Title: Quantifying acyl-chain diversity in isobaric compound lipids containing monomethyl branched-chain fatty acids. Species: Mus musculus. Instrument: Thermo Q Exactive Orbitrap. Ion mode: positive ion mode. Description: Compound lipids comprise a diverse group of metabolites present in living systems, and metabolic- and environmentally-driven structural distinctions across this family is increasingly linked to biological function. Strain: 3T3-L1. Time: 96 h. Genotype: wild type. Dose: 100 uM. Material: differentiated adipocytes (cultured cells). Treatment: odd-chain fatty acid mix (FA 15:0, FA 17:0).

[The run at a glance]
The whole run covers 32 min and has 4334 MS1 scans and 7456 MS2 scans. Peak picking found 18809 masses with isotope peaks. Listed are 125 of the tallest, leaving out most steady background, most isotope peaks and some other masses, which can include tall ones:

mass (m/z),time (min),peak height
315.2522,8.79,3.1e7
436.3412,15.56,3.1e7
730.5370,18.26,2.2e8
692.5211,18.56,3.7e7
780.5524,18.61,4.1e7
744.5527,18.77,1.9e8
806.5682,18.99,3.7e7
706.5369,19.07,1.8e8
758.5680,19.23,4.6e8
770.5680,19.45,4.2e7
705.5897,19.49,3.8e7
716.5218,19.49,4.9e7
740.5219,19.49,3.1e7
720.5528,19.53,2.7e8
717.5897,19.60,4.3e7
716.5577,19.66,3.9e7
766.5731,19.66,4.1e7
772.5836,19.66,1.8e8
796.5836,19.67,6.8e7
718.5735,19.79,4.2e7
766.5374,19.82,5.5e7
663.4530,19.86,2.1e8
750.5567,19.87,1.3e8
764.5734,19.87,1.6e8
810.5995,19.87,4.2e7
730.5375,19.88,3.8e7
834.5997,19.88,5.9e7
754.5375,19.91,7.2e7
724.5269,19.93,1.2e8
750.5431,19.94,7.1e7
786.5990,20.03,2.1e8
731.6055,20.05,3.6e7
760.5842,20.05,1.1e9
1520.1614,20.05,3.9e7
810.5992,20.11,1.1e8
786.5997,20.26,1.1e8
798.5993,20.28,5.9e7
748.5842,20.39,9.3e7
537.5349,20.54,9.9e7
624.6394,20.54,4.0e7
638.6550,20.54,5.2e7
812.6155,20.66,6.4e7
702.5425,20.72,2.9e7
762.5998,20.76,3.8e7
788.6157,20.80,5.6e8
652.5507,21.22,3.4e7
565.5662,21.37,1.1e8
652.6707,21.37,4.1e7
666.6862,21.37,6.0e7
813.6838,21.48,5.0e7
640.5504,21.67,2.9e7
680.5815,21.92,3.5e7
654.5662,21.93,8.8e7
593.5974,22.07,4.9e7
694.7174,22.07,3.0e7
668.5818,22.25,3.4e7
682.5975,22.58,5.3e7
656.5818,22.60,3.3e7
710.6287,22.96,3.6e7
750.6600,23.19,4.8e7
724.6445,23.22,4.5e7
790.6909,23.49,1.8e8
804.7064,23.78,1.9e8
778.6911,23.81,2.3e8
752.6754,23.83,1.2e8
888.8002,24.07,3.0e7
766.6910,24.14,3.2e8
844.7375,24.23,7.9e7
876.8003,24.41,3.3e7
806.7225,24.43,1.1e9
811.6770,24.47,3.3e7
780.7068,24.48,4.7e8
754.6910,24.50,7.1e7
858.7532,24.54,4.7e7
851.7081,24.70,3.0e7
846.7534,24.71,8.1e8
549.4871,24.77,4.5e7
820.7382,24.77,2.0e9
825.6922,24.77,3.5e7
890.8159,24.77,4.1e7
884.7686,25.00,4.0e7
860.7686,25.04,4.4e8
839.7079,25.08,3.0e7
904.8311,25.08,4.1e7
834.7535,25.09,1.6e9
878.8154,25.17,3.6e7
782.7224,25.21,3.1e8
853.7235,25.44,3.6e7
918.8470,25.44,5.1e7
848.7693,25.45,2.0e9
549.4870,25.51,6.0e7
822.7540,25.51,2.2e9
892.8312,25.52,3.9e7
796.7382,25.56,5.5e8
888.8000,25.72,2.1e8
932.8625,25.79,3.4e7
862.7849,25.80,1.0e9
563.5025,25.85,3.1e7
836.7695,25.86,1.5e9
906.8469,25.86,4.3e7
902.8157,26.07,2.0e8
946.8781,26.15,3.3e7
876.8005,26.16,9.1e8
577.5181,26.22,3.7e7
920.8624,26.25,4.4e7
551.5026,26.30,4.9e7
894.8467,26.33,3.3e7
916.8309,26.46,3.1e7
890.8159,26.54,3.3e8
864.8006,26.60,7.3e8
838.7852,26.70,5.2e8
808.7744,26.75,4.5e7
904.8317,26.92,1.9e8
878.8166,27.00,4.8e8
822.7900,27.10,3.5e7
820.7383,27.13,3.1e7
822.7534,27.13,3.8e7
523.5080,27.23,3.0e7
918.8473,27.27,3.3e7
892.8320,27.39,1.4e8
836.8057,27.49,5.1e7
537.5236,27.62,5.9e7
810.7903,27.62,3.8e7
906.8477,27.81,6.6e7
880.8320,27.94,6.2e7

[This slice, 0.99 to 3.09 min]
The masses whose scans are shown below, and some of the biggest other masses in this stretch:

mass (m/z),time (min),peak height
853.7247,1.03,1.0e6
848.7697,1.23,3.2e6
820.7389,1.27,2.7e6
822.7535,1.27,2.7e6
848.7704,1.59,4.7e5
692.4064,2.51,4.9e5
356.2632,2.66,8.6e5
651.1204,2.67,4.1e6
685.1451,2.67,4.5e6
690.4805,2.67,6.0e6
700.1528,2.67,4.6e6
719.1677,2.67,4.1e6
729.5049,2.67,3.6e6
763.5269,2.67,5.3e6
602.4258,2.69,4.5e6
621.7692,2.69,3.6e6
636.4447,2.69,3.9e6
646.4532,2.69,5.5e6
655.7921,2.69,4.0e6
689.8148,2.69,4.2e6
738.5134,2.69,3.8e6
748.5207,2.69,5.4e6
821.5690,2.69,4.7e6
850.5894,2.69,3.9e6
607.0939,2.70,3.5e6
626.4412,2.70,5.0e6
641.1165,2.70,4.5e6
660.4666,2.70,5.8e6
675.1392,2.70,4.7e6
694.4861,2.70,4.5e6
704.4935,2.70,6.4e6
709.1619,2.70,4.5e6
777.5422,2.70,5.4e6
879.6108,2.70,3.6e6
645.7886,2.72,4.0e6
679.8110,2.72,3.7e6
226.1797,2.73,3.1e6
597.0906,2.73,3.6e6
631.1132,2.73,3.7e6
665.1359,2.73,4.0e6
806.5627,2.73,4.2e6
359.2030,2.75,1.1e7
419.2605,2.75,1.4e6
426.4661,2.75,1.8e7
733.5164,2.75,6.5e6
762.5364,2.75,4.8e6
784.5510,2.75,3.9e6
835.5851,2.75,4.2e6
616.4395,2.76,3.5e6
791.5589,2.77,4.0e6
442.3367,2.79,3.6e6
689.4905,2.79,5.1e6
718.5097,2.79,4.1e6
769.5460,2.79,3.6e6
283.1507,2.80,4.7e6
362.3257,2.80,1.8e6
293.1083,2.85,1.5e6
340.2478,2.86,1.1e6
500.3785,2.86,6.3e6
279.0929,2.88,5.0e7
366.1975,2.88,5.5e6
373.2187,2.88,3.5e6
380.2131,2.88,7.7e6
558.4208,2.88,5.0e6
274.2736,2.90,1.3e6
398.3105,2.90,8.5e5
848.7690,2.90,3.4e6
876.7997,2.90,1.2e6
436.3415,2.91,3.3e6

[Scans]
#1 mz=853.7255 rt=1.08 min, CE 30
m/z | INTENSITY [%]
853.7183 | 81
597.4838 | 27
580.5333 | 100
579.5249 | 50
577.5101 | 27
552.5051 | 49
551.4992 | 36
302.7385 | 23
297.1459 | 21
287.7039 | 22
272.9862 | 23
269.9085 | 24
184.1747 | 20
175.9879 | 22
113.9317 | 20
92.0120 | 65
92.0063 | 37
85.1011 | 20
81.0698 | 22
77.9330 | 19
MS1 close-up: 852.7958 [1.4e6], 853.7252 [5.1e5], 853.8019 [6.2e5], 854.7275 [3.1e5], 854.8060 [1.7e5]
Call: Tentative composition C53H98NaO6+. This ion alone may not settle the call. Some main peaks are unassigned, so the spectrum may be mixed. The spectrum may be mixed.

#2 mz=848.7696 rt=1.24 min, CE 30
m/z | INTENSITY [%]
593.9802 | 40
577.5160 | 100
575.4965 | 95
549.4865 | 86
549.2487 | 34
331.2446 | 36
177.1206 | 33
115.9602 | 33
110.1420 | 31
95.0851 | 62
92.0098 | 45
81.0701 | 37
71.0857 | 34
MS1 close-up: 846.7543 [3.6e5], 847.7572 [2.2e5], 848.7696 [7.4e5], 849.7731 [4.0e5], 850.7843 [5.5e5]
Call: Ion C53H102NO6+, likely [M+NH4]+ of C53H98O6; structure open. Estimated probability 1.00. Likely class: Glycerolipids.
Assigned peaks: 577.5160 C37H69O4+ | 549.4865 C35H65O4+ | 95.0851 C7H11+ | 81.0701 C6H9+ | 71.0857 C5H11+

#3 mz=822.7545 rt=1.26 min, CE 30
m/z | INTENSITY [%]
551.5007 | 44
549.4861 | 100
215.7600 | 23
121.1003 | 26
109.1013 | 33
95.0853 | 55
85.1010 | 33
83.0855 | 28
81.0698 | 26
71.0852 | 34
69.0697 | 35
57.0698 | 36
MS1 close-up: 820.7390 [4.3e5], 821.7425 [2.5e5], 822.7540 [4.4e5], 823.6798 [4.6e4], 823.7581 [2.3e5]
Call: Level 3: TG 48:1 | C51H96O6 | [M+NH4]+. Only the total of carbons and double bonds is known.
Assigned peaks: 551.5007 C35H67O4+ | 549.4861 C35H65O4+ | 121.1003 C9H13+ | 109.1013 C8H13+ | 95.0853 C7H11+ | 85.1010 C6H13+ | 83.0855 C6H11+ | 81.0698 C6H9+ | 71.0852 C5H11+ | 69.0697 C5H9+ | 57.0698 C4H9+

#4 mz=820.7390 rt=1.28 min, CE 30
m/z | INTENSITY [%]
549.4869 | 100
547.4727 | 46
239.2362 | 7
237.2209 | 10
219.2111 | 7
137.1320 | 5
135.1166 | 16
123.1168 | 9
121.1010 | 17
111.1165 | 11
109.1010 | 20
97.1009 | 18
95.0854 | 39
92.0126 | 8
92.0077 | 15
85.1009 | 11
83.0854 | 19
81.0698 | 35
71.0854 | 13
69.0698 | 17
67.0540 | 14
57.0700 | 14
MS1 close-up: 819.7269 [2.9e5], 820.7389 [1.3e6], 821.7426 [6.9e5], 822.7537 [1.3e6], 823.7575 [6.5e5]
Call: Level 3: TG 48:2 | C51H94O6 | [M+NH4]+. Sum composition; the individual chains are not resolved.
Assigned peaks: 549.4869 C35H65O4+ | 239.2362 C16H31O+ | 237.2209 C16H29O+ | 219.2111 C16H27+ | 137.1320 C10H17+ | 135.1166 C10H15+ | 123.1168 C9H15+ | 121.1010 C9H13+ | 111.1165 C8H15+ | 109.1010 C8H13+ | 97.1009 C7H13+ | 95.0854 C7H11+ | 85.1009 C6H13+ | 83.0854 C6H11+ | 81.0698 C6H9+ | 71.0854 C5H11+ | 69.0698 C5H9+ | 67.0540 C5H7+ | 57.0700 C4H9+

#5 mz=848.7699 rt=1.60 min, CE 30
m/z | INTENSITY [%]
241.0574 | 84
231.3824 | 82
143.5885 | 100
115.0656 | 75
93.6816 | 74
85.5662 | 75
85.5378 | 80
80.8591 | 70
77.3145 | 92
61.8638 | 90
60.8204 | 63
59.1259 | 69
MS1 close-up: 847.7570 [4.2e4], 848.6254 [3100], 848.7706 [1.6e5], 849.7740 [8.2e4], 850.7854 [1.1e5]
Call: Tentative composition C53H102NO6+. This scan alone may not settle the call. Some main peaks are unassigned, so the spectrum may be mixed.

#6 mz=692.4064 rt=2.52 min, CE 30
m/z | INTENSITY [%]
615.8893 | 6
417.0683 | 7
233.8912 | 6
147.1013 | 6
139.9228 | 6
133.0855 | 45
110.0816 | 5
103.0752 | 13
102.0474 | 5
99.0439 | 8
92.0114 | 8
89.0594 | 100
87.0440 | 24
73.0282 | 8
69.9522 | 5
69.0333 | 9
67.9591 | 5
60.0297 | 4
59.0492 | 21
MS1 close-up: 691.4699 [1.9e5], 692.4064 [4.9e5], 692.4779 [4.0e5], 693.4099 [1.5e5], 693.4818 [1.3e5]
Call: Formula candidates: C30H62NO16+ 0.61. If right, neutral C30H58O16, [M+NH4]+. If C30H62NO16+: assigned ions: 147.1013 C7H15O3+, 133.0855 C6H13O3+, 103.0752 C5H11O2+, 99.0439 C5H7O2+, 89.0594 C4H9O2+, 87.0440 C4H7O2+, 73.0282 C3H5O2+, 69.0333 C4H5O+, 59.0492 C3H7O+. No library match. The spectrum may be mixed.

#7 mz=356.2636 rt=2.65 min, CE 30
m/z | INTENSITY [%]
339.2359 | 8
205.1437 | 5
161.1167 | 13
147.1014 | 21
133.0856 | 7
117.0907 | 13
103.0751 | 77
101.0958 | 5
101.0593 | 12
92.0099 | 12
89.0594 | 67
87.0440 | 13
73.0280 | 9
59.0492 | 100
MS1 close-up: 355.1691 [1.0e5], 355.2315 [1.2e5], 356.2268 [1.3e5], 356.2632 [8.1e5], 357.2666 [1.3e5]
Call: Ion C16H38NO7+, likely [M+NH4]+ of C16H34O7; structure open. Estimated probability 0.97. Likely class: Organooxygen compounds.
Assigned peaks: 339.2359 C16H35O7+ | 161.1167 C8H17O3+ | 147.1014 C7H15O3+ | 133.0856 C6H13O3+ | 117.0907 C6H13O2+ | 103.0751 C5H11O2+ | 101.0958 C6H13O+ | 101.0593 C5H9O2+ | 89.0594 C4H9O2+ | 87.0440 C4H7O2+ | 73.0280 C3H5O2+ | 59.0492 C3H7O+

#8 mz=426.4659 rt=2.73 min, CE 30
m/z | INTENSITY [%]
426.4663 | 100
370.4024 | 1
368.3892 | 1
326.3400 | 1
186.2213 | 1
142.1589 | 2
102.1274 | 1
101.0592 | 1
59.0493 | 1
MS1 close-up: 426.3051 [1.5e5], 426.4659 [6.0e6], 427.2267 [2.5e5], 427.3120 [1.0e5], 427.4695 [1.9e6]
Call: Ion C28H60NO+, likely [M]+ of C28H60NO; structure open. Estimated probability 0.92.
Candidates for C28H60NO [M]+, with the chance of each: CCCC[N+](CCCC)(CCCC)CCCCCCCCCCCCCCCCO (in silico) 20% | something else 80%
Assigned peaks: 426.4663 C28H60NO+ precursor | 370.4024 C24H52NO+ | 326.3400 C21H44NO+ | 186.2213 C12H28N+ | 142.1589 C9H20N+ | 102.1274 C6H16N+ | 59.0493 C3H7O+

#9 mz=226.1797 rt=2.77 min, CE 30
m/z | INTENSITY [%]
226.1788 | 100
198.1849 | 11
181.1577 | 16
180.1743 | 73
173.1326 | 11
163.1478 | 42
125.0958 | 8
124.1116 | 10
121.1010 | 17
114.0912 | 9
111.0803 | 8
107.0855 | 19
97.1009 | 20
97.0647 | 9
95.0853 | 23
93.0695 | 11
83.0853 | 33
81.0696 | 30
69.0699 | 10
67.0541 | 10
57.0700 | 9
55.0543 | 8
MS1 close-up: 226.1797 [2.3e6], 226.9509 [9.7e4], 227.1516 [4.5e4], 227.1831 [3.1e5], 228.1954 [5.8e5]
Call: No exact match. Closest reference: FA 13:1;O2 ([M+H-H2O]+ 227.1642), shifted by -0.9840 (+HN -O). Ion formula C13H24NO2+. Suggests O replaced by NH (such as acid to amide). The formula is firmer than the structure.
Assigned peaks: 226.1788 C13H24NO2+ precursor | 181.1577 C12H21O+ | 180.1743 C12H22N+ | 163.1478 C12H19+ | 125.0958 C8H13O+ | 124.1116 C8H14N+ | 121.1010 C9H13+ | 114.0912 C6H12NO+ | 111.0803 C7H11O+ | 107.0855 C8H11+ | 97.1009 C7H13+ | 97.0647 C6H9O+ | 95.0853 C7H11+ | 93.0695 C7H9+ | 83.0853 C6H11+ | 81.0696 C6H9+ | 69.0699 C5H9+ | 67.0541 C5H7+ | 57.0700 C4H9+ | 55.0543 C4H7+

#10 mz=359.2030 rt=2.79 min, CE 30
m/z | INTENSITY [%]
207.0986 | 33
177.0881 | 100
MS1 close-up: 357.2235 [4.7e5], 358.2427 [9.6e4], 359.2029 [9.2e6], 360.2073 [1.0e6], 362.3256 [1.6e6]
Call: Ion formula C14H27N6O5+; adduct and structure open. Estimated probability 0.97. Likely class: Organonitrogen compounds.
Assigned peaks: 177.0881 C7H9N6+

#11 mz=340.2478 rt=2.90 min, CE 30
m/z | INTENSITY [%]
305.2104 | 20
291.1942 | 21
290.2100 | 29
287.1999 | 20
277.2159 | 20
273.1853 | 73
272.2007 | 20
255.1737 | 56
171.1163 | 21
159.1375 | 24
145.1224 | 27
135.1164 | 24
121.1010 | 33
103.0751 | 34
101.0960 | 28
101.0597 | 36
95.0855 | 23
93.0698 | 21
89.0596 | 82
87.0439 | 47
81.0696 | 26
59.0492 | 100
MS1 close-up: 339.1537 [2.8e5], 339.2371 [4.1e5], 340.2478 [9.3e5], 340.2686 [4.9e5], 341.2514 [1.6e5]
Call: Ion formula C19H34NO4+; adduct and structure open. Estimated probability 0.92.
Assigned peaks: 305.2104 C19H29O3+ | 291.1942 C18H27O3+ | 290.2100 C18H28NO2+ | 287.1999 C19H27O2+ | 277.2159 C18H29O2+ | 272.2007 C18H26NO+ | 255.1737 C18H23O+ | 171.1163 C13H15+ | 159.1375 C9H19O2+ | 145.1224 C8H17O2+ | 135.1164 C10H15+ | 121.1010 C9H13+ | 103.0751 C5H11O2+ | 101.0960 C6H13O+ | 101.0597 C5H9O2+ | 95.0855 C7H11+ | 93.0698 C7H9+ | 87.0439 C4H7O2+ | 81.0696 C6H9+ | 59.0492 C3H7O+

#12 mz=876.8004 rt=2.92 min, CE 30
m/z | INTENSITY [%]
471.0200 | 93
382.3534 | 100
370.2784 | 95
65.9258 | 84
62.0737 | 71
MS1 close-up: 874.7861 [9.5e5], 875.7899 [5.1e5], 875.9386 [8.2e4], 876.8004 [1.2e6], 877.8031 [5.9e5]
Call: Tentative composition C55H106NO6+. Some main peaks are unassigned, so the spectrum may be mixed.

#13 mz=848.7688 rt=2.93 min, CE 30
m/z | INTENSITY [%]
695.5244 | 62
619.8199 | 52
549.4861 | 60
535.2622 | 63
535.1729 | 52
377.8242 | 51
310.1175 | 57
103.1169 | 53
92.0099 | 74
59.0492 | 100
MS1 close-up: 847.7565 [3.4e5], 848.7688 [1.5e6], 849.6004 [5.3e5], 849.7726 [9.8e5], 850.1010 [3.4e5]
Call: Ion C53H102NO6+, likely [M+NH4]+ of C53H98O6; structure open. Some main peaks are unassigned, so the spectrum may be mixed.

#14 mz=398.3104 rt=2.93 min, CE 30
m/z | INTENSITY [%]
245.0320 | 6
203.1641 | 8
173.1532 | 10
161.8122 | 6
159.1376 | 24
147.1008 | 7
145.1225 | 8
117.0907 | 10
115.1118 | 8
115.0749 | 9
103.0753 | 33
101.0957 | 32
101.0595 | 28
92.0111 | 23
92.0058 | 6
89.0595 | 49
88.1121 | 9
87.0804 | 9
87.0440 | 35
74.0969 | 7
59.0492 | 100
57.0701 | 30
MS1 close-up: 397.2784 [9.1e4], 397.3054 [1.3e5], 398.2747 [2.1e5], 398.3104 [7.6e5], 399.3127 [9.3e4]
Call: Ion C19H44NO7+, likely [M+NH4]+ of C19H40O7; structure open. Estimated probability 0.94. Likely class: Organooxygen compounds.
Candidates for C19H40O7 [M+NH4]+, with the chance of each: CCCCOCCOCCOCCOCCOCCOCCOCCC 11% | something else 89%
Assigned peaks: 203.1641 C11H23O3+ | 173.1532 C10H21O2+ | 159.1376 C9H19O2+ | 147.1008 C7H15O3+ | 145.1225 C8H17O2+ | 117.0907 C6H13O2+ | 115.1118 C7H15O+ | 115.0749 C6H11O2+ | 103.0753 C5H11O2+ | 101.0957 C6H13O+ | 101.0595 C5H9O2+ | 89.0595 C4H9O2+ | 87.0804 C5H11O+ | 87.0440 C4H7O2+ | 59.0492 C3H7O+ | 57.0701 C4H9+

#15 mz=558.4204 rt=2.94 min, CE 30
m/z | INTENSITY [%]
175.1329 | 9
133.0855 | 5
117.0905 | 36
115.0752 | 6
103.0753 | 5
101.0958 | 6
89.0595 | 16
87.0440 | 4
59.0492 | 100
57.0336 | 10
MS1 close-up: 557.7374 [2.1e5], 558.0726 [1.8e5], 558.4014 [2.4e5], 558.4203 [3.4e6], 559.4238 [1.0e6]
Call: PPG (9), CC(O)COC(C)COC(C)COC(C)COC(C)COC(C)COC(C)COC(C)COC(C)CO; C27H56O10, [M+NH4]+. No standard was run. Estimated probability 0.94. Likely class: Organooxygen compounds.
Candidates for C27H56O10 [M+NH4]+, with the chance of each: PPG (9), CC(O)COC(C)COC(C)COC(C)COC(C)COC(C)COC(C)COC(C)COC(C)CO 94% | something else 6%
Assigned peaks: 175.1329 C9H19O3+ | 133.0855 C6H13O3+ | 117.0905 C6H13O2+ | 115.0752 C6H11O2+ | 103.0753 C5H11O2+ from *C(C)OCC(C)O | 101.0958 C6H13O+ | 89.0595 C4H9O2+ from *COC(C)CO | 87.0440 C4H7O2+ | 59.0492 C3H7O+ | 57.0336 C3H5O+

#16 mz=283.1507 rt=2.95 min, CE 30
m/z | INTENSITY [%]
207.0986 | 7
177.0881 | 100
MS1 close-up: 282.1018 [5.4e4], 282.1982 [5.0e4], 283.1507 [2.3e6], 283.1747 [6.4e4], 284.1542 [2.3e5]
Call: Formula candidates: C13H24NaO5+ 0.08. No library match.

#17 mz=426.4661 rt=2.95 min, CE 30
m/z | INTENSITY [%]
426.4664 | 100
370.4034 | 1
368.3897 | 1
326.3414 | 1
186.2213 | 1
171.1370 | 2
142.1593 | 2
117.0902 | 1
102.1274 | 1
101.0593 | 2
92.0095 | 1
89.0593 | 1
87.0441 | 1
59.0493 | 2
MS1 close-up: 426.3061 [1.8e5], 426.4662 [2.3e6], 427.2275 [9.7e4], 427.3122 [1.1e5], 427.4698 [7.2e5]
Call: Tentative composition C28H60NO+. This scan alone may not settle the call.

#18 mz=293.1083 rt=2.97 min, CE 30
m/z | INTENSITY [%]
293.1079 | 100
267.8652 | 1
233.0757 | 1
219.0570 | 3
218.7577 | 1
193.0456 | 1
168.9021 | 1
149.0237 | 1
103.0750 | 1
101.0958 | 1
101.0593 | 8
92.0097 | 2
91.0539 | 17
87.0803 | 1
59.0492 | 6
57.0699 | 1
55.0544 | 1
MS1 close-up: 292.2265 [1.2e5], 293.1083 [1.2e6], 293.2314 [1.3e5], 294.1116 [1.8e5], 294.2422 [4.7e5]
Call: Likely Benzyldiphenylphosphine oxide, O=P(Cc1ccccc1)(c1ccccc1)c1ccccc1 (C19H17OP, [M+H]+).

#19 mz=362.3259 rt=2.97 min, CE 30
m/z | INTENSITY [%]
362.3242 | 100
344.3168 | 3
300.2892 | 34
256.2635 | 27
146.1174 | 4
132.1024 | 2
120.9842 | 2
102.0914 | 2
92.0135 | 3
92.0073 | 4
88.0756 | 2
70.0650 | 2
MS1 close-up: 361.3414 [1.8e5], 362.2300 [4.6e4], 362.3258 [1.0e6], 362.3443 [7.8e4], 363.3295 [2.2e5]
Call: Tentatively CCCCCCCCCCCCN(CCOCCO)CCOCCO or a related isomer (C20H43NO4, [M+H]+). Estimated probability 0.53. Likely class: Organonitrogen compounds.
Assigned peaks: 362.3242 C20H44NO4+ precursor | 300.2892 C18H38NO2+ | 256.2635 C16H34NO+ | 146.1174 C7H16NO2+ | 132.1024 C6H14NO2+ | 102.0914 C5H12NO+ | 88.0756 C4H10NO+ | 70.0650 C4H8N+

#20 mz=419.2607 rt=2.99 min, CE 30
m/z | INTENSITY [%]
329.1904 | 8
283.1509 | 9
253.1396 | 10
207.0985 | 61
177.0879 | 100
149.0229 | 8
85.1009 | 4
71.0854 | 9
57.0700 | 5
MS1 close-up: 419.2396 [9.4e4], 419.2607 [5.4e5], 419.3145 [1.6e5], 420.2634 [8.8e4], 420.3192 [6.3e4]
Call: Tentatively COCCN(COC)c1nc(N(CCOC)COC)nc(N(COC)COC)n1 or a related isomer (C17H34N6O6, [M+H]+). Estimated probability 0.51.
Candidates for C17H34N6O6 [M+H]+, with the chance of each: COCCN(COC)c1nc(N(CCOC)COC)nc(N(COC)COC)n1 41% | something else 59%
Assigned peaks: 253.1396 C9H21N2O6+ | 207.0985 C8H11N6O+ | 177.0879 C7H9N6+ | 149.0229 C8H5O3+ | 85.1009 C6H13+ | 71.0854 C5H11+ | 57.0700 C4H9+

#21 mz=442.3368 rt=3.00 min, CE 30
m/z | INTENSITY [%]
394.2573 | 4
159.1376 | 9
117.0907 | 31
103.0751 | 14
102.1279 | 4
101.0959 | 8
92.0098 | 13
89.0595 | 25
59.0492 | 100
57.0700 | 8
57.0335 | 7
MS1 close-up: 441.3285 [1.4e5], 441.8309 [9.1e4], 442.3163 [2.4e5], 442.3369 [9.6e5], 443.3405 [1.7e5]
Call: Likely PPG (7), CC(O)COC(C)COC(C)COC(C)COC(C)COC(C)COC(C)CO (C21H44O8, [M+NH4]+). Estimated probability 0.78. Likely class: Organooxygen compounds.
Candidates for C21H44O8 [M+NH4]+, with the chance of each: PPG (7), CC(O)COC(C)COC(C)COC(C)COC(C)COC(C)COC(C)CO 78% | something else 22%
Assigned peaks: 159.1376 C9H19O2+ | 117.0907 C6H13O2+ | 103.0751 C5H11O2+ from *C(C)OCC(C)O | 101.0959 C6H13O+ | 89.0595 C4H9O2+ from *COC(C)CO | 59.0492 C3H7O+ | 57.0700 C4H9+ | 57.0335 C3H5O+

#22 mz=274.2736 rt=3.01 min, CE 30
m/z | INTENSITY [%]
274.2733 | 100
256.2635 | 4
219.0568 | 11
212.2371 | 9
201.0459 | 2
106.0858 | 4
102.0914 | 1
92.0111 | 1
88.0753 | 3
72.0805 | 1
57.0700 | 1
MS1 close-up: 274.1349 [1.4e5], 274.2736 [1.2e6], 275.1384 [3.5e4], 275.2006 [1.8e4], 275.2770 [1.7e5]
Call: Ion C16H36NO2+, likely [M+H]+ of C16H35NO2; structure open. Estimated probability 0.79.
Candidates, with the chance of each: Lauryldiethanolamine, CCCCCCCCCCCCN(CCO)CCO as [M+H]+ 36% | Palmitic acid, CCCCCCCCCCCCCCCC(=O)O as [M+NH4]+ 12% | something else 52%
Assigned peaks: 274.2733 C16H36NO2+ precursor | 256.2635 C16H34NO+ | 212.2371 C14H30N+ | 106.0858 C4H12NO2+ | 102.0914 C5H12NO+ | 88.0753 C4H10NO+ | 72.0805 C4H10N+ | 57.0700 C4H9+

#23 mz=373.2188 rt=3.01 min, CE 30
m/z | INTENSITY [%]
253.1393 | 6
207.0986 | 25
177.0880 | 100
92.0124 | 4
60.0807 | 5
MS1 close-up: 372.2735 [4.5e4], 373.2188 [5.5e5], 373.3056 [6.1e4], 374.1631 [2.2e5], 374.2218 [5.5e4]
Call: Tentative composition C15H29N6O5+. Estimated probability 0.59.
Candidates for C15H30N6O6 [M+H-H2O]+, with the chance of each: Hexa(methoxymethyl)melamine, COCN(COC)c1nc(N(COC)COC)nc(N(COC)COC)n1 26% | something else 74%
Assigned peaks: 253.1393 C10H17N6O2+ | 177.0880 C7H9N6+ | 60.0807 C3H10N+

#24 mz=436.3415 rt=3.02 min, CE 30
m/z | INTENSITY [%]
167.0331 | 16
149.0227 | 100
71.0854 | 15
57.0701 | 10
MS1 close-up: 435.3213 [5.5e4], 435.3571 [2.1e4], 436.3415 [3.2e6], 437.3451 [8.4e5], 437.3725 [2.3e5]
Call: Ion C26H46NO4+, likely [M+NH4]+ of C26H42O4; structure open. Estimated probability 0.92. Likely class: Benzene and substituted derivatives.
Candidates for C26H42O4 [M+NH4]+, with the chance of each: Dinonyl phthalate, CCCCCCCCCOC(=O)c1ccccc1C(=O)OCCCCCCCCC 11% | Octyl decyl phthalate, CCCCCCCCCCOC(=O)c1ccccc1C(=O)OCCCCCCCC 5% | 1-O-heptyl 2-O-undecyl benzene-1,2-dicarboxylate, CCCCCCCCCCCOC(=O)c1ccccc1C(=O)OCCCCCCC 4% | bis(2-ethylheptyl) benzene-1,2-dicarboxylate, CCCCCC(CC)COC(=O)c1ccccc1C(=O)OCC(CC)CCCCC 3% | something else 77%
Assigned peaks: 167.0331 C8H7O4+ | 149.0227 C8H5O3+ | 71.0854 C5H11+ | 57.0701 C4H9+

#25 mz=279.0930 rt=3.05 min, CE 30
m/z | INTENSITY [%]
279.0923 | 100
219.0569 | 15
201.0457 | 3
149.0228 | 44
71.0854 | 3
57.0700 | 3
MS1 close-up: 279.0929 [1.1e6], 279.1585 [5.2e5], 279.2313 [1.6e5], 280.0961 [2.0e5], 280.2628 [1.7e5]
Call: Tentative composition C18H16OP+.

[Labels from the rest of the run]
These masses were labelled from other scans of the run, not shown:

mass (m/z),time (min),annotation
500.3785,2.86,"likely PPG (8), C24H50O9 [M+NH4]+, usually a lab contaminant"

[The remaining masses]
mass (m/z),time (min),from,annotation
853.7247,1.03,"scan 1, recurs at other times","tentatively C53H98NaO6+ (the spectrum may be mixed) (perhaps background, or a peak's tail)"
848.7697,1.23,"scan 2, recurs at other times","probably C53H98O6 [M+NH4]+ (perhaps background, or a peak's tail)"
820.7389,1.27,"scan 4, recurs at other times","TG 48:2, C51H94O6 [M+NH4]+ (perhaps background, or a peak's tail)"
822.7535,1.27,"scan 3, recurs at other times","TG 48:1, C51H96O6 [M+NH4]+ (perhaps background, or a peak's tail)"
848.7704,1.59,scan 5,tentatively C53H102NO6+ (the spectrum may be mixed)
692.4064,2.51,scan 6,not assigned
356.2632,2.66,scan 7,probably C16H34O7 [M+NH4]+
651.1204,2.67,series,"likely a PEG-type polymer or detergent, one of a series with steps of C2H4O"
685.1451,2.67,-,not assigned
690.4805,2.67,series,"likely a PEG-type polymer or detergent, one of a series with steps of C2H4O"
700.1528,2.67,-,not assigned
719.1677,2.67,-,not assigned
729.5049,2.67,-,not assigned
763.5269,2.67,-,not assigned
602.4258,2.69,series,"likely a PEG-type polymer or detergent, one of a series with steps of C2H4O"
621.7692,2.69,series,"likely a PEG-type polymer or detergent, one of a series with steps of C2H4O"
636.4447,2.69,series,"likely a PEG-type polymer or detergent, one of a series with steps of C2H4O"
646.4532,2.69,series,"likely a PEG-type polymer or detergent, one of a series with steps of C2H4O"
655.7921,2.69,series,"likely a PEG-type polymer or detergent, one of a series with steps of C2H4O"
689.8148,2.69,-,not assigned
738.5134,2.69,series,"likely a PEG-type polymer or detergent, one of a series with steps of C2H4O"
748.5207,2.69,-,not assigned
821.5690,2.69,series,"likely a PEG-type polymer or detergent, one of a series with steps of C2H4O"
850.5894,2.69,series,"likely a PEG-type polymer or detergent, one of a series with steps of C2H4O"
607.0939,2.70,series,"likely a PEG-type polymer or detergent, one of a series with steps of C2H4O"
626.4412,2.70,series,"likely a PEG-type polymer or detergent, one of a series with steps of C2H4O"
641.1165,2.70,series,"likely a PEG-type polymer or detergent, one of a series with steps of C2H4O"
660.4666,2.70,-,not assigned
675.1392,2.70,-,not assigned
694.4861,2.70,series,"likely a PEG-type polymer or detergent, one of a series with steps of C2H4O"
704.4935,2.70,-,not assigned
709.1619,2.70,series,"likely a PEG-type polymer or detergent, one of a series with steps of C2H4O"
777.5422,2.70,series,"likely a PEG-type polymer or detergent, one of a series with steps of C2H4O"
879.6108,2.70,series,"likely a PEG-type polymer or detergent, one of a series with steps of C2H4O"
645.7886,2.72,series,"likely a PEG-type polymer or detergent, one of a series with steps of C2H4O"
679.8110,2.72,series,"likely a PEG-type polymer or detergent, one of a series with steps of C2H4O"
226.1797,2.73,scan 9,C13H24NO2+
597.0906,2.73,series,"likely a PEG-type polymer or detergent, one of a series with steps of C2H4O"
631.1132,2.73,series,"likely a PEG-type polymer or detergent, one of a series with steps of C2H4O"
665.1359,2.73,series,"likely a PEG-type polymer or detergent, one of a series with steps of C2H4O"
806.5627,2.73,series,"likely a PEG-type polymer or detergent, one of a series with steps of C2H4O"
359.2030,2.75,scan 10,C14H27N6O5+
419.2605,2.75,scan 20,"tentatively COCCN(COC)c1nc(N(CCOC)COC)nc(N(COC)COC)n1 or an isomer, C17H34N6O6 [M+H]+, usually a lab contaminant"
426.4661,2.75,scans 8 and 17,probably C28H60NO [M]+
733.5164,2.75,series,"likely a PEG-type polymer or detergent, one of a series with steps of C2H4O"
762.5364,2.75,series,"likely a PEG-type polymer or detergent, one of a series with steps of C2H4O"
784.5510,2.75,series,"likely a PEG-type polymer or detergent, one of a series with steps of C2H4O"
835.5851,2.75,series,"likely a PEG-type polymer or detergent, one of a series with steps of C2H4O"
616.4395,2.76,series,"likely a PEG-type polymer or detergent, one of a series with steps of C2H4O"
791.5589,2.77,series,"likely a PEG-type polymer or detergent, one of a series with steps of C2H4O"
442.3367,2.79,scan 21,"likely PPG (7), C21H44O8 [M+NH4]+, usually a lab contaminant"
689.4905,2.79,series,"likely a PEG-type polymer or detergent, one of a series with steps of C2H4O"
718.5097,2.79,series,"likely a PEG-type polymer or detergent, one of a series with steps of C2H4O"
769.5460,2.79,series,"likely a PEG-type polymer or detergent, one of a series with steps of C2H4O"
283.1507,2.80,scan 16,not assigned
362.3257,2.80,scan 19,"tentatively CCCCCCCCCCCCN(CCOCCO)CCOCCO or an isomer, C20H43NO4 [M+H]+, usually a lab contaminant"
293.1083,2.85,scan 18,"likely Benzyldiphenylphosphine oxide, C19H17OP [M+H]+, usually a lab contaminant"
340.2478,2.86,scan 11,C19H34NO4+
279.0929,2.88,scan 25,tentatively C18H16OP+
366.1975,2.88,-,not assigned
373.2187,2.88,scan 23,tentatively C15H29N6O5+
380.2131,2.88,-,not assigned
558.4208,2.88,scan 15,"PPG (9), C27H56O10 [M+NH4]+, usually a lab contaminant"
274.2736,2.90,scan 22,probably C16H35NO2 [M+H]+
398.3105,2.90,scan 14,probably C19H40O7 [M+NH4]+
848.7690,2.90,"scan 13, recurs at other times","probably C53H98O6 [M+NH4]+ (the spectrum may be mixed) (perhaps background, or a peak's tail)"
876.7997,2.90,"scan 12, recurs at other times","tentatively C55H106NO6+ (the spectrum may be mixed) (perhaps background, or a peak's tail)"
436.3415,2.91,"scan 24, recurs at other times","probably C26H42O4 [M+NH4]+ (perhaps background, or a peak's tail)"